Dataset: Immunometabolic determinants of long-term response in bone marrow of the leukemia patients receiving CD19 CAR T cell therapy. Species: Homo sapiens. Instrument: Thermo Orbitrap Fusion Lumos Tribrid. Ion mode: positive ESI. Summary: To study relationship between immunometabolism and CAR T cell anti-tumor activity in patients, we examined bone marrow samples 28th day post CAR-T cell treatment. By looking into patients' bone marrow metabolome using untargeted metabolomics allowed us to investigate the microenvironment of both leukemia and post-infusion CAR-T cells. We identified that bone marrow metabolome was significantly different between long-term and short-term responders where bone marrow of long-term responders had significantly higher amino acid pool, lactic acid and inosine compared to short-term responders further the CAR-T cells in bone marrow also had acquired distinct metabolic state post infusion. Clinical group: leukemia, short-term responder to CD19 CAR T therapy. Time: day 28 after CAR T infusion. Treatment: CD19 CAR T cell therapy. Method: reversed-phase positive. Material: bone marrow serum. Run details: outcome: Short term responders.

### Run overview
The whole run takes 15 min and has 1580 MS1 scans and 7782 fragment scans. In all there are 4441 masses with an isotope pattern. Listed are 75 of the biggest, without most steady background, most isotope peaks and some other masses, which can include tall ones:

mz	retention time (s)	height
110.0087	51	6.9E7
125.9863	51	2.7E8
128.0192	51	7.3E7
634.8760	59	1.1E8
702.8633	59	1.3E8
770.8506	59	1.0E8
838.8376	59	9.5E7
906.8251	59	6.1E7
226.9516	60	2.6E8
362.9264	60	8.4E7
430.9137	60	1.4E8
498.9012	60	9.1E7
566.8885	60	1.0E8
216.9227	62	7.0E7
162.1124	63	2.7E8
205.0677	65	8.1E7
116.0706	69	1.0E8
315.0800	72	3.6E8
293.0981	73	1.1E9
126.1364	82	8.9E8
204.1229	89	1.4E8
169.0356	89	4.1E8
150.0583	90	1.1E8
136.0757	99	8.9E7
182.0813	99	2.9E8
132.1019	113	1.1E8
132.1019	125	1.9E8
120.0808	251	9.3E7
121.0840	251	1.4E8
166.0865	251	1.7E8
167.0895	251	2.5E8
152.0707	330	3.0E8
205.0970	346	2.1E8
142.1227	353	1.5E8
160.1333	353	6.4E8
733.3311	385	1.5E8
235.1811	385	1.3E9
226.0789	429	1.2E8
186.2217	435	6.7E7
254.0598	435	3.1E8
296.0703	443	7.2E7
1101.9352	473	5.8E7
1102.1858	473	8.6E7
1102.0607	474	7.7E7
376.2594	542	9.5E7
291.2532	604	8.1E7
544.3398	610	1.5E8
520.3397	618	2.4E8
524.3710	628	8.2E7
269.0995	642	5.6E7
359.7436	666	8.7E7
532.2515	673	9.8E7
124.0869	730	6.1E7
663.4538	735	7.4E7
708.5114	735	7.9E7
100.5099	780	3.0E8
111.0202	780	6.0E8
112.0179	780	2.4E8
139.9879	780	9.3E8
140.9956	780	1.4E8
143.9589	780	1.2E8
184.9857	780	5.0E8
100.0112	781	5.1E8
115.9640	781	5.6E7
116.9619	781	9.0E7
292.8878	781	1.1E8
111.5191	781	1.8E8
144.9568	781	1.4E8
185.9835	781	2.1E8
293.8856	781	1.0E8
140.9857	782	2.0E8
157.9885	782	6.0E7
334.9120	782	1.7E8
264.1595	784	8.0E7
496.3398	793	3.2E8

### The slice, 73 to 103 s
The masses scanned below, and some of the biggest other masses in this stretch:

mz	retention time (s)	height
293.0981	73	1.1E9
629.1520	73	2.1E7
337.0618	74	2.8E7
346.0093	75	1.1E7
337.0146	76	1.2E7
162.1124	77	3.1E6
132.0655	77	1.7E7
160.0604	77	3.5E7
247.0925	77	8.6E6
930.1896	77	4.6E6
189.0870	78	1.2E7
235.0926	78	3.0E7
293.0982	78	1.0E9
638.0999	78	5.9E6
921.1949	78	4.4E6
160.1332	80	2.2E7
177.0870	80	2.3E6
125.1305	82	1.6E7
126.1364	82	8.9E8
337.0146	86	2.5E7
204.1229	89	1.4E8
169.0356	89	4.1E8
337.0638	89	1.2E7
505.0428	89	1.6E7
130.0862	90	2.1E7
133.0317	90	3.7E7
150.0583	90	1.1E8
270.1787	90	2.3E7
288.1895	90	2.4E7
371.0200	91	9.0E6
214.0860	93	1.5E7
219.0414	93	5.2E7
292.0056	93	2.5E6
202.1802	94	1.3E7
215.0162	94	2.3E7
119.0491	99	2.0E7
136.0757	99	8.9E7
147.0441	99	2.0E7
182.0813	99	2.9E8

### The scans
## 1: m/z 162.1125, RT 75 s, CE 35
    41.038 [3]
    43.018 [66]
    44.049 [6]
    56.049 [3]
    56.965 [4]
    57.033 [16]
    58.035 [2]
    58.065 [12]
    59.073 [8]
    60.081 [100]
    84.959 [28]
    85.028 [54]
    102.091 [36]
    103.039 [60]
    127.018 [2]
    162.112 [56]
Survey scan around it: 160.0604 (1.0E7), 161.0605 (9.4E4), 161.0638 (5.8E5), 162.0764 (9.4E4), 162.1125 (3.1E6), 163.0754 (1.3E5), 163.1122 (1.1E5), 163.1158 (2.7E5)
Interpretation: The ion is C7H16NO3+. (p = 1.00).
Assigned peaks: 162.112 C7H16NO3+ precursor; 103.039 C4H7O3+ (loss of C3H9N); 102.091 C5H12NO+ (loss of C2H4O2); 85.028 C4H5O2+; 60.081 C3H10N+; 58.065 C3H8N+; 57.033 C3H5O+; 44.049 C2H6N+; 43.018 C2H3O+

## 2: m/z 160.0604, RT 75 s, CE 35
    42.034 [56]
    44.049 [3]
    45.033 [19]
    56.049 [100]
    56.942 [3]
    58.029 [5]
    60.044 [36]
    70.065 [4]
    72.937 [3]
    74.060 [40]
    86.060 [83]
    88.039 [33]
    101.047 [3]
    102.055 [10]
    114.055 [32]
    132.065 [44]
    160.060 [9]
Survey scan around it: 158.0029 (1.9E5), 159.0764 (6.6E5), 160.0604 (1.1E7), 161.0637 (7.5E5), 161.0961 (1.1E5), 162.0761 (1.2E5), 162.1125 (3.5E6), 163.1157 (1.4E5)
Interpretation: The ion is C6H10NO4+. (p = 0.99). Likely class: Carboxylic acids and derivatives. Possibly formed in the source.
Assigned peaks: 160.060 C6H10NO4+ precursor; 132.065 C5H10NO3+ (loss of CO); 114.055 C5H8NO2+ (loss of CH2O2); 102.055 C4H8NO2+ (loss of C2H2O2); 88.039 C3H6NO2+ (loss of C3H4O2); 86.060 C4H8NO+ (loss of C2H2O3); 74.060 C3H8NO+ (loss of C3H2O3); 60.044 C2H6NO+; 58.029 C2H4NO+; 56.049 C3H6N+; 45.033 C2H5O+; 42.034 C2H4N+

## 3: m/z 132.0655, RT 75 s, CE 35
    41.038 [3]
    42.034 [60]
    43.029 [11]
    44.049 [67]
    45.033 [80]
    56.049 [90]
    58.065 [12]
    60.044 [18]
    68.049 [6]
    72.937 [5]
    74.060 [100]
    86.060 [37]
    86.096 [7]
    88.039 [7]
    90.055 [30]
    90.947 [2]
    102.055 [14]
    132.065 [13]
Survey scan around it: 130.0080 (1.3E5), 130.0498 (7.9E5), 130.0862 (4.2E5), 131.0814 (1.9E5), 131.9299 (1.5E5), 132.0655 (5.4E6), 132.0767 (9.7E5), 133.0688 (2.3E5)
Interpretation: Elutes with scan 2, whose fragments include this mass, so it may be a piece broken off in the ion source. From this scan alone: The ion is C5H10NO3+. (p = 0.90).
Assigned peaks: 132.065 C5H10NO3+ precursor; 102.055 C4H8NO2+ (loss of CH2O); 90.055 C3H8NO2+ (loss of C2H2O); 88.039 C3H6NO2+ (loss of C2H4O); 86.060 C4H8NO+ (loss of CH2O2); 74.060 C3H8NO+ (loss of C2H2O2); 68.049 C4H6N+ (loss of CH2O2 + H2O); 60.044 C2H6NO+ (loss of C3H4O2); 58.065 C3H8N+ (loss of C2H2O3); 56.049 C3H6N+ (loss of C2H4O3); 45.033 C2H5O+ (loss of C3H5NO2); 44.049 C2H6N+ (loss of C3H4O3); 42.034 C2H4N+ (loss of C3H6O3)

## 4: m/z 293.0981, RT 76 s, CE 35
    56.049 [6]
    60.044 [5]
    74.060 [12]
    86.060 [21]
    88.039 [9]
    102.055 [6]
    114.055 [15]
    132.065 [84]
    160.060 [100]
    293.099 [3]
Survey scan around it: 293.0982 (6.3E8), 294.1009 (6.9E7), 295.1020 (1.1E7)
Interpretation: [M+H]+ of EDTA (C10H16N2O8); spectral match. O=C(O)CN(CCN(CC(=O)O)CC(=O)O)CC(=O)O.
Assigned peaks: 293.099 C10H17N2O8+ precursor; 160.060 C6H10NO4+ (*CCN(CC(=O)O)CC(=O)O); 132.065 C5H10NO3+; 114.055 C5H8NO2+; 102.055 C4H8NO2+; 88.039 C3H6NO2+; 86.060 C4H8NO+; 74.060 C3H8NO+; 60.044 C2H6NO+; 56.049 C3H6N+

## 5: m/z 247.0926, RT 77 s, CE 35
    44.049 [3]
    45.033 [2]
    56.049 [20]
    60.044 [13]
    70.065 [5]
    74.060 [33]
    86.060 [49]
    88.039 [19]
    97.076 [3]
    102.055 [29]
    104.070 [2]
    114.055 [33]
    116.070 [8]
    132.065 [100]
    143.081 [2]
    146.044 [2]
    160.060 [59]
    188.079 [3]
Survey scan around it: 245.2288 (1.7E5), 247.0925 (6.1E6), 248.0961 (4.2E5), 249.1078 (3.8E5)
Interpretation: The ion is C9H15N2O6+. (p = 1.00).
Assigned peaks: 160.060 C6H10NO4+ (loss of C3H5NO2); 132.065 C5H10NO3+; 116.070 C5H10NO2+; 114.055 C5H8NO2+; 102.055 C4H8NO2+; 88.039 C3H6NO2+; 86.060 C4H8NO+; 74.060 C3H8NO+; 70.065 C4H8N+; 60.044 C2H6NO+; 56.049 C3H6N+

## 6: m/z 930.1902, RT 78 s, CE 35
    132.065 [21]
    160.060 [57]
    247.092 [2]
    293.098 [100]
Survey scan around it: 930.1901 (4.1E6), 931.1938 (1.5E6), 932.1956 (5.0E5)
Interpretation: Fragments with one fitting formula: 160.060 C6H10NO4+, 132.065 C5H10NO3+.

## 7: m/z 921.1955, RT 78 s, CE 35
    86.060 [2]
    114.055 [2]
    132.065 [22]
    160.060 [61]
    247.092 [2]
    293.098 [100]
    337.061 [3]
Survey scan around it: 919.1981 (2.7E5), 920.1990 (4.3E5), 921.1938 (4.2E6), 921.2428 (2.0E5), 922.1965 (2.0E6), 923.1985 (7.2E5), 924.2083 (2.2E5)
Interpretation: Fragments with one fitting formula: 160.060 C6H10NO4+, 132.065 C5H10NO3+.

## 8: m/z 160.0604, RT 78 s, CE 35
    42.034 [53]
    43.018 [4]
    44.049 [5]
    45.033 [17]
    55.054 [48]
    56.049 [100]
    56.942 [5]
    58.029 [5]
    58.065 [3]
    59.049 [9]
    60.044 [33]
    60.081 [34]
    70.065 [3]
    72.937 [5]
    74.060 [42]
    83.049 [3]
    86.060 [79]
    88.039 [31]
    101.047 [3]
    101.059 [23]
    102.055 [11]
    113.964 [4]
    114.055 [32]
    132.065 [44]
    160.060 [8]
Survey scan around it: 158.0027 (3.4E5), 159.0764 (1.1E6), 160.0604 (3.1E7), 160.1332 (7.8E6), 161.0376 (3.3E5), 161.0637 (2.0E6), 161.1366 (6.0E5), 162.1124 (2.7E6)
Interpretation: Appears at about the same time as scan 4, whose fragments include this mass, so it may be a piece formed before the scan. Without that clue: The ion is C6H10NO4+. (p = 0.99). Likely class: Carboxylic acids and derivatives. Possibly formed in the source.
Assigned peaks: 160.060 C6H10NO4+ precursor; 132.065 C5H10NO3+ (loss of CO); 114.055 C5H8NO2+ (loss of CH2O2); 102.055 C4H8NO2+ (loss of C2H2O2); 101.059 C5H9O2+ (loss of CHNO2); 88.039 C3H6NO2+ (loss of C3H4O2); 86.060 C4H8NO+ (loss of C2H2O3); 74.060 C3H8NO+ (loss of C3H2O3); 60.081 C3H10N+ (loss of C3O4); 60.044 C2H6NO+; 59.049 C3H7O+; 58.029 C2H4NO+; 56.049 C3H6N+; 55.054 C4H7+; 45.033 C2H5O+; 44.049 C2H6N+; 42.034 C2H4N+

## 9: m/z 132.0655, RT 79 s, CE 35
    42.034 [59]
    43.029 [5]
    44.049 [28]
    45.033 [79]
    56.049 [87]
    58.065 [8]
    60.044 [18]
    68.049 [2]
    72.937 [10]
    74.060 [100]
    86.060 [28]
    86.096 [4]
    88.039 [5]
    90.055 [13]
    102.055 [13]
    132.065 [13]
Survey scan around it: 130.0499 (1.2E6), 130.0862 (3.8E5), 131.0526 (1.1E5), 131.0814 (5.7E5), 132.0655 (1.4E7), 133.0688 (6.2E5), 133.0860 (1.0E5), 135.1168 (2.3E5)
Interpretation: Comes out with scan 4, which has this ion among its fragments, so it may be a piece formed before the scan. Going by this scan only: The ion is C5H10NO3+. (p = 0.95).
Assigned peaks: 132.065 C5H10NO3+ precursor; 102.055 C4H8NO2+ (loss of CH2O); 90.055 C3H8NO2+ (loss of C2H2O); 88.039 C3H6NO2+ (loss of C2H4O); 86.060 C4H8NO+ (loss of CH2O2); 74.060 C3H8NO+ (loss of C2H2O2); 60.044 C2H6NO+ (loss of C3H4O2); 58.065 C3H8N+ (loss of C2H2O3); 56.049 C3H6N+ (loss of C2H4O3); 45.033 C2H5O+ (loss of C3H5NO2); 44.049 C2H6N+ (loss of C3H4O3); 42.034 C2H4N+ (loss of C3H6O3)

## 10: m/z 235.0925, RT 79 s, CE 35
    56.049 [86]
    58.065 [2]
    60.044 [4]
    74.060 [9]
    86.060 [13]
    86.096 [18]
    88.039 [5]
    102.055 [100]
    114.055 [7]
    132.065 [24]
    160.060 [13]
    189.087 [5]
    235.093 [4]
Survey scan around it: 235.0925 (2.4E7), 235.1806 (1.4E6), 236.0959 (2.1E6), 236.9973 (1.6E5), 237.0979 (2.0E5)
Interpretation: Tentatively Ethylenediaminetriacetic acid, O=C(O)CNCCN(CC(=O)O)CC(=O)O (C8H14N2O6, [M+H]+). (p = 0.68).
Possible structures for C8H14N2O6 [M+H]+ (probability): 0.68 Ethylenediaminetriacetic acid, O=C(O)CNCCN(CC(=O)O)CC(=O)O; 0.32 not listed
Assigned peaks: 235.093 C8H15N2O6+ precursor; 189.087 C7H13N2O4+ (loss of CH2O2); 160.060 C6H10NO4+ (loss of C2H5NO2); 132.065 C5H10NO3+; 114.055 C5H8NO2+; 102.055 C4H8NO2+; 88.039 C3H6NO2+; 86.096 C5H12N+; 86.060 C4H8NO+; 74.060 C3H8NO+; 56.049 C3H6N+

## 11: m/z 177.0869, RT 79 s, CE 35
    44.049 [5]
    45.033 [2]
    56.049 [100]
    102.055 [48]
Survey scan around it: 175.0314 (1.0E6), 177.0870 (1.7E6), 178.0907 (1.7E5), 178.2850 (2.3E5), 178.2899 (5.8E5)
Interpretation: Likely formula C6H12N2O4 ([M+H]+, ion C6H13N2O4+). (p = 0.85).
Possible structures for C6H12N2O4 [M+H]+ (probability): 0.23 Ethylenediaminediacetic acid, O=C(O)CNCCNCC(=O)O; 0.77 not listed
Assigned peaks: 102.055 C4H8NO2+ (loss of C2H5NO2); 56.049 C3H6N+; 44.049 C2H6N+

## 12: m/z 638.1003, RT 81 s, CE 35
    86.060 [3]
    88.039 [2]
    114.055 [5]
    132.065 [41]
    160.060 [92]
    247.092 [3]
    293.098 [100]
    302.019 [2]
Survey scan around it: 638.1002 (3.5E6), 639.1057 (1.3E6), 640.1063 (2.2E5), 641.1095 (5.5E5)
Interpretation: Fragments with one fitting formula: 160.060 C6H10NO4+, 132.065 C5H10NO3+, 114.055 C5H8NO2+.

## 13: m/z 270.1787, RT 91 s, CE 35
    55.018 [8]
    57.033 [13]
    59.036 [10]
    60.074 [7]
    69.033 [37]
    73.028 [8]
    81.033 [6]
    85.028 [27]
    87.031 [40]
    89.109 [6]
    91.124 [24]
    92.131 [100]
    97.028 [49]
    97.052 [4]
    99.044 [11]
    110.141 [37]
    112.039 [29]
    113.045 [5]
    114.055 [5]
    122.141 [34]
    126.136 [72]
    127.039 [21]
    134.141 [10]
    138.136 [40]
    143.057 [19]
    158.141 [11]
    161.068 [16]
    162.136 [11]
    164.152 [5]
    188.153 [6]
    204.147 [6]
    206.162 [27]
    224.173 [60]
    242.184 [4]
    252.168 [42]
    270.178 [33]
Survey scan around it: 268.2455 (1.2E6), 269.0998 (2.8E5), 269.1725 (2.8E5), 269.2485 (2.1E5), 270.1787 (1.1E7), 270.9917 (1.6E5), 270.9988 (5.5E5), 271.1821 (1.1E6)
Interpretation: Neutral losses: H2O to 252.168, CH2O2 to 224.173, CH2O2 + H2O to 206.162, C5H8O4 to 138.136. Fragments with one fitting formula: 73.028 C3H5O2+, 69.033 C4H5O+, 57.033 C3H5O+, 55.018 C3H3O+.

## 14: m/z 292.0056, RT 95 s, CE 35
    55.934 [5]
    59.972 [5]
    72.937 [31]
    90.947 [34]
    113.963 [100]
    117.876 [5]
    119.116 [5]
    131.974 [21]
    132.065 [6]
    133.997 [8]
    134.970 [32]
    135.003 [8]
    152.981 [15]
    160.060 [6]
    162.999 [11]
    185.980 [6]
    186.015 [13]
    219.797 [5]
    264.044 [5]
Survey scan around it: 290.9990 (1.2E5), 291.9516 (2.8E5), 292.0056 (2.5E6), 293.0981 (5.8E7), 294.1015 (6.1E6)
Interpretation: Likely inorganic or metal-containing ion. (p = 0.80)

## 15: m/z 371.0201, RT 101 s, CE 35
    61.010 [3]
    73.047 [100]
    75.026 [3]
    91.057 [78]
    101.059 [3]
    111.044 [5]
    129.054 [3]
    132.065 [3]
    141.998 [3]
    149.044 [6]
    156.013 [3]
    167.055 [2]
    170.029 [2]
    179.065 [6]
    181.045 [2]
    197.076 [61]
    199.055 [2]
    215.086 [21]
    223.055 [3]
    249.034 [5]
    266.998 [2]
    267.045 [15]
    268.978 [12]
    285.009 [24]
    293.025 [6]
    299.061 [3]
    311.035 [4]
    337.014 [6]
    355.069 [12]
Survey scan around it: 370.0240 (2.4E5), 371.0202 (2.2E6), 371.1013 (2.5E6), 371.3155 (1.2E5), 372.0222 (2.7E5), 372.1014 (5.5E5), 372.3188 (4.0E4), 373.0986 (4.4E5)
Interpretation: Likely siloxane background ion. (p = 0.95) The spectrum may be mixed.

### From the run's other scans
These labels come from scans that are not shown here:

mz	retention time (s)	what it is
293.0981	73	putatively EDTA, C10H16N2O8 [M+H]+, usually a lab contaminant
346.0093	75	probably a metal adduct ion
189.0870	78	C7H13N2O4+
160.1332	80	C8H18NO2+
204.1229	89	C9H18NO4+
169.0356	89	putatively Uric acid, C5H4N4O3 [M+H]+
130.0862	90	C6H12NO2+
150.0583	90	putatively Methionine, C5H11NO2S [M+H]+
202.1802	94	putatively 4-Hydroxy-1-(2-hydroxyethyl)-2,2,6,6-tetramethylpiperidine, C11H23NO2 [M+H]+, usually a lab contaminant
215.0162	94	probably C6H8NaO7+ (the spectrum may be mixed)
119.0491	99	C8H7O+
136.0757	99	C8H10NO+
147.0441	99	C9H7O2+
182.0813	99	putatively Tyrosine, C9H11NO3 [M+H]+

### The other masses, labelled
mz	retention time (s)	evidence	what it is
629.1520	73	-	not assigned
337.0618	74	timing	probably [M+2Na-H]+ of the molecule that gives 293.0981 (putatively EDTA), usually a lab contaminant
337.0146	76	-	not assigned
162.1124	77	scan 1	C7H16NO3+
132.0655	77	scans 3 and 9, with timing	C5H10NO3+, probably an in-source fragment of the molecule that gives 293.0982 (putatively EDTA), usually a lab contaminant
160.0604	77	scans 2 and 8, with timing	C6H10NO4+, probably an in-source fragment of the molecule that gives 293.0982 (putatively EDTA), usually a lab contaminant
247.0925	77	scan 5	C9H15N2O6+
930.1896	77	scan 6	not assigned
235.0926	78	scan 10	tentatively Ethylenediaminetriacetic acid, C8H14N2O6 [M+H]+
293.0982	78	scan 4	putatively EDTA, C10H16N2O8 [M+H]+, usually a lab contaminant
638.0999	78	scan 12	not assigned
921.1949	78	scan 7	not assigned
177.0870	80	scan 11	probably C6H12N2O4 [M+H]+
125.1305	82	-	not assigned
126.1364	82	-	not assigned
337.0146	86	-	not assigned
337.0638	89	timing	probably [2M+H]+ of the molecule that gives 169.0356 (putatively Uric acid)
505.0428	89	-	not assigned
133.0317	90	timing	probably [M+H-NH3]+ of the molecule that gives 150.0583 (putatively Methionine)
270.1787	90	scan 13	not assigned
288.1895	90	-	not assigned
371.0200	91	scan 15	probably a siloxane background ion
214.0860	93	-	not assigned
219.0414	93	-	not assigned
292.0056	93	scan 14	probably an inorganic or metal-containing ion

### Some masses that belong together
- At 73 s, 2 masses probably come from one molecule, putatively EDTA (C10H16N2O8), usually a lab contaminant: 293.0981 [M+H]+ and 337.0618 [M+2Na-H]+.
- At 78 s, 3 masses probably come from one molecule, putatively EDTA (C10H16N2O8), usually a lab contaminant: 293.0982 [M+H]+, 132.0655 fragment and 160.0604 fragment.
- At 89 s, 2 masses probably come from one molecule, putatively Uric acid (C5H4N4O3): 169.0356 [M+H]+ and 337.0638 [2M+H]+.
- At 90 s, 2 masses probably come from one molecule, putatively Methionine (C5H11NO2S): 150.0583 [M+H]+ and 133.0317 [M+H-NH3]+.